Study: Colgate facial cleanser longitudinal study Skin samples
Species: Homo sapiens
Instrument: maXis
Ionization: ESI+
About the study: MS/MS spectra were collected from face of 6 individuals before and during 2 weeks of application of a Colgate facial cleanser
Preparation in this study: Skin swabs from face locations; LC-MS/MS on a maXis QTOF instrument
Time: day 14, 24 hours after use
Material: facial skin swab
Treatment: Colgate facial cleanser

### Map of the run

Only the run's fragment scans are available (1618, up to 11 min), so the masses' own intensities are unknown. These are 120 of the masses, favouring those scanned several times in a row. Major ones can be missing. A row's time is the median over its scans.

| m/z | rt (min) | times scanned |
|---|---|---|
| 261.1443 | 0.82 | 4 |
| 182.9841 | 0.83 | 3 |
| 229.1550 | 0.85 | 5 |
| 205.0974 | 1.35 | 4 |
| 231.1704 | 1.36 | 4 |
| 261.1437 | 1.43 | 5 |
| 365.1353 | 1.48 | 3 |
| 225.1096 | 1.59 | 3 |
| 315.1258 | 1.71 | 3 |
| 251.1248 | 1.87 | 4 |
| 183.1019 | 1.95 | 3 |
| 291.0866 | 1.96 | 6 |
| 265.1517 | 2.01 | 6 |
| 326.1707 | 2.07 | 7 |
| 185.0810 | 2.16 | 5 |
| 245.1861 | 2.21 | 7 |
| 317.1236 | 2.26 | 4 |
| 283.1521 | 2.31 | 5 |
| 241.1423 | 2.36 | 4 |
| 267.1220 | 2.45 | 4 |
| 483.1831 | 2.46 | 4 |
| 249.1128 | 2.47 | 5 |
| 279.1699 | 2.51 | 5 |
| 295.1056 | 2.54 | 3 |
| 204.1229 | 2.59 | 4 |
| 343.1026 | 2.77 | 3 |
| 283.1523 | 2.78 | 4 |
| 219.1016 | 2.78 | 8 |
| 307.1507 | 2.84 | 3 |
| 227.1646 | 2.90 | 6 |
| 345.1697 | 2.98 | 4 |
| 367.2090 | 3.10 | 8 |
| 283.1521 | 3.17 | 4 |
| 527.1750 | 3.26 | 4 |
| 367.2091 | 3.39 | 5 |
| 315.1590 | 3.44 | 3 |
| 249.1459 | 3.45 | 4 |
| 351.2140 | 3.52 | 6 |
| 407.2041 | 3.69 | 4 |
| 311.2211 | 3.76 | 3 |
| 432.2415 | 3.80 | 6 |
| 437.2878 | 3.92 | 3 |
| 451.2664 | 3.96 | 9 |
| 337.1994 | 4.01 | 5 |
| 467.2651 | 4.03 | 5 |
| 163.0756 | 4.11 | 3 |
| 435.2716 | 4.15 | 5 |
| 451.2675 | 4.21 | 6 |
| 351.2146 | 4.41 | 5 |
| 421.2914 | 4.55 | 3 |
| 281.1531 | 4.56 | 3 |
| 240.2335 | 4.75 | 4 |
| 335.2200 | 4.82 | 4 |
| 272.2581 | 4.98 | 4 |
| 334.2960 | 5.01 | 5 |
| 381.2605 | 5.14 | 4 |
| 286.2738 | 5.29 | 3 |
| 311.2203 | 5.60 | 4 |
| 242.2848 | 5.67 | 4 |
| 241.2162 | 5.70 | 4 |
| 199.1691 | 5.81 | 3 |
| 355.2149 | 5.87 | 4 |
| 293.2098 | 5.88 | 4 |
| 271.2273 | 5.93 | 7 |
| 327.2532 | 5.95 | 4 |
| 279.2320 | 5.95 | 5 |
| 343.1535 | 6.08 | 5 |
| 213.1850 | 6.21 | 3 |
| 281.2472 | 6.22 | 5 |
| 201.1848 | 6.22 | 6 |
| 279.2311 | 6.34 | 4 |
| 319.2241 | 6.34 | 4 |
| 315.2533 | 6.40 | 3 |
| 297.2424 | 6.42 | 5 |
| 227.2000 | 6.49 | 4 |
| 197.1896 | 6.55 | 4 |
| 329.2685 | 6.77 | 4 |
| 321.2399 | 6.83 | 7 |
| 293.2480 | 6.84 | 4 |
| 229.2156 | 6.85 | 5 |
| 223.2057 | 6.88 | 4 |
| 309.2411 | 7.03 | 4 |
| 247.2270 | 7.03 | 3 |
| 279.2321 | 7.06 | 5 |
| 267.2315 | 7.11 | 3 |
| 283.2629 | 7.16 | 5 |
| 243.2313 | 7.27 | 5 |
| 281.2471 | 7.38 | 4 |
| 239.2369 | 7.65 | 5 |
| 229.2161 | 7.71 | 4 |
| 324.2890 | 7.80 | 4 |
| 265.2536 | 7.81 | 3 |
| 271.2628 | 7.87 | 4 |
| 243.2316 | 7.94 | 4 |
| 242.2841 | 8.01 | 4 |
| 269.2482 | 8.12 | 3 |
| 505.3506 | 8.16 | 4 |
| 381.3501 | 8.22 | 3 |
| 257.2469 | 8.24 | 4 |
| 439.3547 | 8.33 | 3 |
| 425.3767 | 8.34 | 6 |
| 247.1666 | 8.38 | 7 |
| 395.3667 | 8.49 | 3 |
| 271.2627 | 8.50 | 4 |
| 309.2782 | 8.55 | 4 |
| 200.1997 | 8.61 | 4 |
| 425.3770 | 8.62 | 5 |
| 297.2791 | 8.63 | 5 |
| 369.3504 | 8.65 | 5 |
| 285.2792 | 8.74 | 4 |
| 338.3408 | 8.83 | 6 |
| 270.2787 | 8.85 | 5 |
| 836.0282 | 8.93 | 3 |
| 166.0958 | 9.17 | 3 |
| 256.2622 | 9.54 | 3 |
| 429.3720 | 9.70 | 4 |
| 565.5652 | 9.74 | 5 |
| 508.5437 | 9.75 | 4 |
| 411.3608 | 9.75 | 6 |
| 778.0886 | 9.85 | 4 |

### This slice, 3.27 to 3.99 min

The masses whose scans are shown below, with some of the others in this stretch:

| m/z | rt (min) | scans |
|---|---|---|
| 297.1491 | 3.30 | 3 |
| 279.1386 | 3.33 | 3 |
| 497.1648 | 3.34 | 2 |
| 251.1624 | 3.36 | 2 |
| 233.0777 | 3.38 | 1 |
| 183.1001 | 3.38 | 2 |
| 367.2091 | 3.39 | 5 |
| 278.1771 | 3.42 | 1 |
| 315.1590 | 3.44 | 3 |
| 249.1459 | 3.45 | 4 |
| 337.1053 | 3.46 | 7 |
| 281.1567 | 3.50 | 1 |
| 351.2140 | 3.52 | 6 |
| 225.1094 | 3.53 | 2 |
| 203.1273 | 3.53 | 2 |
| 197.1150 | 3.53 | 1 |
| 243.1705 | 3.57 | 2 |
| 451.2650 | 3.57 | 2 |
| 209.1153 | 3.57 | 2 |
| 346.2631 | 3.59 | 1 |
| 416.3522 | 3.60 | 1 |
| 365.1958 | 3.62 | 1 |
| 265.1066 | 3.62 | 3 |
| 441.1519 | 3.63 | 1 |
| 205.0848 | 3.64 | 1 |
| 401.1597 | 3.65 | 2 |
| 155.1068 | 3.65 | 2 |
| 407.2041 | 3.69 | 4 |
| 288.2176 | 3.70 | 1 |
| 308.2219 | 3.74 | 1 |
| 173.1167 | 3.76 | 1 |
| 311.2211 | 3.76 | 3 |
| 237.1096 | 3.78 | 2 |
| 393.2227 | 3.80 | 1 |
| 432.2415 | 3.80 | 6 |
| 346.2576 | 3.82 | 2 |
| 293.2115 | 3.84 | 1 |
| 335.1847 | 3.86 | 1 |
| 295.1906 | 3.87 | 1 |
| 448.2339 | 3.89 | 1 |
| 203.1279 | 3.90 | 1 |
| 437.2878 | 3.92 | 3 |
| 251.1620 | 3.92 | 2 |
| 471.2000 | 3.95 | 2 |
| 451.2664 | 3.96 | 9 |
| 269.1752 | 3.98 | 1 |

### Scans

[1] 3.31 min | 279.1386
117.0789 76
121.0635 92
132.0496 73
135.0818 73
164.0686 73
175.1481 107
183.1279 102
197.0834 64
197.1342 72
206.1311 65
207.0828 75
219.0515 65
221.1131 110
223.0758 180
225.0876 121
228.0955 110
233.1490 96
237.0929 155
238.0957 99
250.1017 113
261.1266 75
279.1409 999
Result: Losses from the precursor: H2O to 261.1266, C4H8 to 223.0758. No formula scored well. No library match.

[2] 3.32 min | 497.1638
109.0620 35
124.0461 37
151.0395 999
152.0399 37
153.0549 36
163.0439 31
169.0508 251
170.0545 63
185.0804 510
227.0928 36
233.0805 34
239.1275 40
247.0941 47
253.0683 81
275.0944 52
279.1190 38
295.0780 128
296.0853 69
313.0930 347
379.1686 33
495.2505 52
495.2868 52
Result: Assigned ions: 313.0930 C14H17O8+, 253.0683 C12H13O6+, 247.0941 C14H15O4+, 239.1275 C13H19O4+, 185.0804 C9H13O4+, 151.0395 C8H7O3+. Ion C23H29O12+, likely [M+H]+ of C23H28O12; structure open. Class: Tannins.
Ranked candidates for C23H28O12 [M+H]+:
- 0.44 COc1cc(C(=O)OCC2OC(Oc3cc(OC)c(OC)c(OC)c3)C(O)C(O)C2O)ccc1O
- 0.56 other

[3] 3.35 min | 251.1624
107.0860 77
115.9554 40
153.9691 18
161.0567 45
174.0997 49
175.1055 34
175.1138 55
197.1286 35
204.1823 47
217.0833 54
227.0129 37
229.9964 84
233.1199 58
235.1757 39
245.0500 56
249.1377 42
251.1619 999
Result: Ion formula probably C15H23O3+. This scan alone may not settle the call.

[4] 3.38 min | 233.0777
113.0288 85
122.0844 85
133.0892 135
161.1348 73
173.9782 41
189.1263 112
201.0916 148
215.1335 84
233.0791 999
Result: Ion formula probably C11H14NaO4+. This scan alone may not settle the call.

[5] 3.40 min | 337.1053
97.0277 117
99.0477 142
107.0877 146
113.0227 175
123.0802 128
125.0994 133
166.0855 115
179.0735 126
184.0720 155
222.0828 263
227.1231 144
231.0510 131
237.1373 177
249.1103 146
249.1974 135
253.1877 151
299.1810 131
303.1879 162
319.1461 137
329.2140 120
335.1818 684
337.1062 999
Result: Ion formula probably C18H18NaO5+. Another ion of the same compound would help confirm this. Some main peaks are unassigned, so the spectrum may be mixed.

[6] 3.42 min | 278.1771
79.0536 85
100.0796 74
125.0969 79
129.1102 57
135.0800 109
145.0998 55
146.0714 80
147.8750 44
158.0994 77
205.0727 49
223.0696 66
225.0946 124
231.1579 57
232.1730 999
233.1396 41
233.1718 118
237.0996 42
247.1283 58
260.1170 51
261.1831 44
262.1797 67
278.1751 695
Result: Ion formula probably C16H24NO3+. This scan alone may not settle the call.

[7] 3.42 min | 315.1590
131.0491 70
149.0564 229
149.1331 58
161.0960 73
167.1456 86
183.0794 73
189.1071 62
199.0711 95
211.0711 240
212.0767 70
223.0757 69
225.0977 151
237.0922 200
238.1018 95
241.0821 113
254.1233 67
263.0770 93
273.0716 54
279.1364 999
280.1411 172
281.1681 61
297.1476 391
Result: Losses from the precursor: H2O to 297.1476, 2 H2O to 279.1364. Fragment formulas: 297.1476 C19H21O3+, 279.1364 C19H19O2+, 237.0922 C16H13O2+. Ion C19H23O4+, likely [M+H]+ of C19H22O4; structure open.

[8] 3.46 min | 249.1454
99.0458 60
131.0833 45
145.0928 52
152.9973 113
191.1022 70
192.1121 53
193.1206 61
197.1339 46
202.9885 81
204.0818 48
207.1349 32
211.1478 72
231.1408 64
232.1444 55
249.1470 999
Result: Losses from the precursor: C2H2O to 207.1349. Ion formula probably C13H22NaO3+. This scan alone may not settle the call.

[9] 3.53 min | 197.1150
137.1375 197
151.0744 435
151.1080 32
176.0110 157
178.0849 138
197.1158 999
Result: Ion formula probably C9H18NaO3+. Another ion of the same compound would help confirm this.

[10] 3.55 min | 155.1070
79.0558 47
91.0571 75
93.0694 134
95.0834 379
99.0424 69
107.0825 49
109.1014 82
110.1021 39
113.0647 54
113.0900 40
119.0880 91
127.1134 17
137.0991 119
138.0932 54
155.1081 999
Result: Losses from the precursor: CH2O2 to 109.1014. Fragments with one fitting formula: 109.1014 C8H13+, 93.0694 C7H9+. No formula scored well. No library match.

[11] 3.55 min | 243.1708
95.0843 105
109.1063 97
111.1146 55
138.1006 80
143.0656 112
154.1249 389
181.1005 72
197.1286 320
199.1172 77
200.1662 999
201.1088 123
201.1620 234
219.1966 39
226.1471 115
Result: Losses from the precursor: C2H6O to 197.1286. Ion formula probably C12H23N2O3+. This scan alone may not settle the call.

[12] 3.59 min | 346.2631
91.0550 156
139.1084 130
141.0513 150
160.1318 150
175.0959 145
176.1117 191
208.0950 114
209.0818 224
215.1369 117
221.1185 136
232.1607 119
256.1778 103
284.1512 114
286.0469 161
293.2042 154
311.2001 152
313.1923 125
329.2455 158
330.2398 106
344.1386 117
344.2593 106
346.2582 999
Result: Fragments with one fitting formula: 91.0550 C7H7+. No formula scored well. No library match.

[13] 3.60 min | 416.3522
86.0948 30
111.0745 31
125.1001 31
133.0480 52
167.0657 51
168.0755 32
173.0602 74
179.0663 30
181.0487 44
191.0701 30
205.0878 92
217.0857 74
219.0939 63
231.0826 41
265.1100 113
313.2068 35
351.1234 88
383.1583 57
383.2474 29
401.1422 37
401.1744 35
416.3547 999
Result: Ion formula probably C27H46NO2+.

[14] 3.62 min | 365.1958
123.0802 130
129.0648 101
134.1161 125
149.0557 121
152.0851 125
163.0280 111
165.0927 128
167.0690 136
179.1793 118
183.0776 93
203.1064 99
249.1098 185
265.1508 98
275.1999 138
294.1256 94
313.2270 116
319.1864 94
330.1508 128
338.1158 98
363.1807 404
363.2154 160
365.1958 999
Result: Assigned product ions: 275.1999 C18H27O2+, 249.1098 C14H17O4+, 203.1064 C13H15O2+, 179.1793 C13H23+, 167.0690 C9H11O3+, 123.0802 C8H11O+. Ion formula C20H29O6+; adduct and structure open.

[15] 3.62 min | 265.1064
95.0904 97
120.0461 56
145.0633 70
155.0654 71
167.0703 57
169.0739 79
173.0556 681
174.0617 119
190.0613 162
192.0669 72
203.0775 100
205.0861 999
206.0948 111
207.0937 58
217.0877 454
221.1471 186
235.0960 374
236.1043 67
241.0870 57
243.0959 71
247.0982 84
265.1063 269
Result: Losses from the precursor: CH2O to 235.0960, C2H4O2 to 205.0861. Ion formula C14H17O5+; adduct and structure open. This scan alone may not settle the call.
Ranked candidates for C14H16O5 [M+H]+:
- 0.14 COC(=O)C1=C(O)CCc2c1ccc(OC)c2OC
- 0.04 methyl 4-(3,4-dimethoxyphenyl)-5-oxopent-3-enoate, COC(=O)CC=C(C=O)c1ccc(OC)c(OC)c1
- 0.03 2-(3,4-dimethoxyphenyl)-4-methoxy-2,3-dihydropyran-6-one, COC1=CC(=O)OC(c2ccc(OC)c(OC)c2)C1
- 0.79 other

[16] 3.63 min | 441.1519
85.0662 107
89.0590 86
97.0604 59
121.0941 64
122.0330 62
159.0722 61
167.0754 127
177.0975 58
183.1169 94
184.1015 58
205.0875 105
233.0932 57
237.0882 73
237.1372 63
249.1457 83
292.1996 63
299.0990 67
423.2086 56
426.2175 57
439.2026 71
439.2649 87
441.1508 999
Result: Ion formula probably C22H26NaO8+. This scan alone may not settle the call.

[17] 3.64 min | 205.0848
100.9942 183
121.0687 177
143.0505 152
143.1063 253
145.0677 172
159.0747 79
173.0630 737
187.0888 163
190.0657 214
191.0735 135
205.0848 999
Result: Ion formula probably C12H13O3+. Some main peaks are unassigned, so the spectrum may be mixed.

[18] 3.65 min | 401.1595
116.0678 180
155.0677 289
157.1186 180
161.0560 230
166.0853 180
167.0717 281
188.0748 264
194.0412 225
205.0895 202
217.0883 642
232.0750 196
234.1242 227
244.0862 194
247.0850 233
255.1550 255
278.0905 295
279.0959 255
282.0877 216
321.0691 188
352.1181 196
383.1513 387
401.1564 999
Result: Ion formula C22H25O7+; adduct and structure open. This scan alone may not settle the call. Some main peaks are unassigned, so the spectrum may be mixed.

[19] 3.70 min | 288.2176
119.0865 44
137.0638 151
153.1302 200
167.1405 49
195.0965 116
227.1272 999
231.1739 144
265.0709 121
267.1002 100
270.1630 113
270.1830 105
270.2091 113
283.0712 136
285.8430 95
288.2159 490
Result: Ion formula probably C15H30NO4+. This scan alone may not settle the call. Some main peaks are unassigned, so the spectrum may be mixed.

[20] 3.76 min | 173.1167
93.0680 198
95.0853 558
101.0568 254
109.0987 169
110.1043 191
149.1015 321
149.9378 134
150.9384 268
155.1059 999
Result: Fragments: 155.1059 C9H15O2+, 95.0853 C7H11+. Ion C9H17O3+, likely [M+H]+ of C9H16O3; structure open.

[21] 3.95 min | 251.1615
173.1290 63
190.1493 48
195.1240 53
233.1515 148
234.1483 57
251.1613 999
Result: Ion formula C13H24NaO3+; adduct and structure open.

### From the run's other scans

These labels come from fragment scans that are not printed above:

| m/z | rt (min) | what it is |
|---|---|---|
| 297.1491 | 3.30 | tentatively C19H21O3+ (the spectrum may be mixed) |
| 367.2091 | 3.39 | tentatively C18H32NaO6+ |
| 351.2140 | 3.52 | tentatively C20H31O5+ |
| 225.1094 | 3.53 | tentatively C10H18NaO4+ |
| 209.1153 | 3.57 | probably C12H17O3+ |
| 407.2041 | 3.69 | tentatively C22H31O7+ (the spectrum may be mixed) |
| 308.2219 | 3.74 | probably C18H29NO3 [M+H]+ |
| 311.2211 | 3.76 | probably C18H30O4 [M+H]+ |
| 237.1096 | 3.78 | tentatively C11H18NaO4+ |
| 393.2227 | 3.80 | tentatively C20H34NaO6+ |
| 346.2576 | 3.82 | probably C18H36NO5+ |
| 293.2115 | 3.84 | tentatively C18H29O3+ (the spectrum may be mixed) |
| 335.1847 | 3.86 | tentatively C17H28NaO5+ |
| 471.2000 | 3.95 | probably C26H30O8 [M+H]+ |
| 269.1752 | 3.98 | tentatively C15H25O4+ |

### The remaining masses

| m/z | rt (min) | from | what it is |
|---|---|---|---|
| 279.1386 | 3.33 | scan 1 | unknown |
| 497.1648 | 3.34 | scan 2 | probably C23H28O12 [M+H]+ |
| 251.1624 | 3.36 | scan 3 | tentatively C15H23O3+ |
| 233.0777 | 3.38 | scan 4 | tentatively C11H14NaO4+ |
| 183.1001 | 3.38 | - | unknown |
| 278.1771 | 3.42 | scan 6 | tentatively C16H24NO3+ |
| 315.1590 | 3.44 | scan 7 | probably C19H22O4 [M+H]+ |
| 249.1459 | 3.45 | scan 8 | tentatively C13H22NaO3+ |
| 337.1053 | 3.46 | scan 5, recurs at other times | tentatively C18H18NaO5+ (the spectrum may be mixed) (perhaps background, or a peak's tail) |
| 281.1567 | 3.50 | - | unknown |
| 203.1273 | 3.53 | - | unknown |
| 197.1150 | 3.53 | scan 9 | tentatively C9H18NaO3+ |
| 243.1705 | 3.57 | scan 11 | tentatively C12H23N2O3+ |
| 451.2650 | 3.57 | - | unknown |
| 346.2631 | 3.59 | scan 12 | unknown |
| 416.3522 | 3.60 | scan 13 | tentatively C27H46NO2+ |
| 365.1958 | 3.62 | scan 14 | probably C20H29O6+ |
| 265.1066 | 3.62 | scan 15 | probably C14H17O5+ |
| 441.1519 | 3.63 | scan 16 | tentatively C22H26NaO8+ |
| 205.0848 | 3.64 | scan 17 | tentatively C12H13O3+ (the spectrum may be mixed) |
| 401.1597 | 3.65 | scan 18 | probably C22H25O7+ (the spectrum may be mixed) |
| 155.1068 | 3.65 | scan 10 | unknown |
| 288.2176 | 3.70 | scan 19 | tentatively C15H30NO4+ (the spectrum may be mixed) |
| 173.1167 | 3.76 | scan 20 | probably C9H16O3 [M+H]+ |
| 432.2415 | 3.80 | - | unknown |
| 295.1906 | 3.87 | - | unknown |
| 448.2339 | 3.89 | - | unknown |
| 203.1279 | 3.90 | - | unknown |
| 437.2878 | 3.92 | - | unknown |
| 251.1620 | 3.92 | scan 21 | C13H24NaO3+ |
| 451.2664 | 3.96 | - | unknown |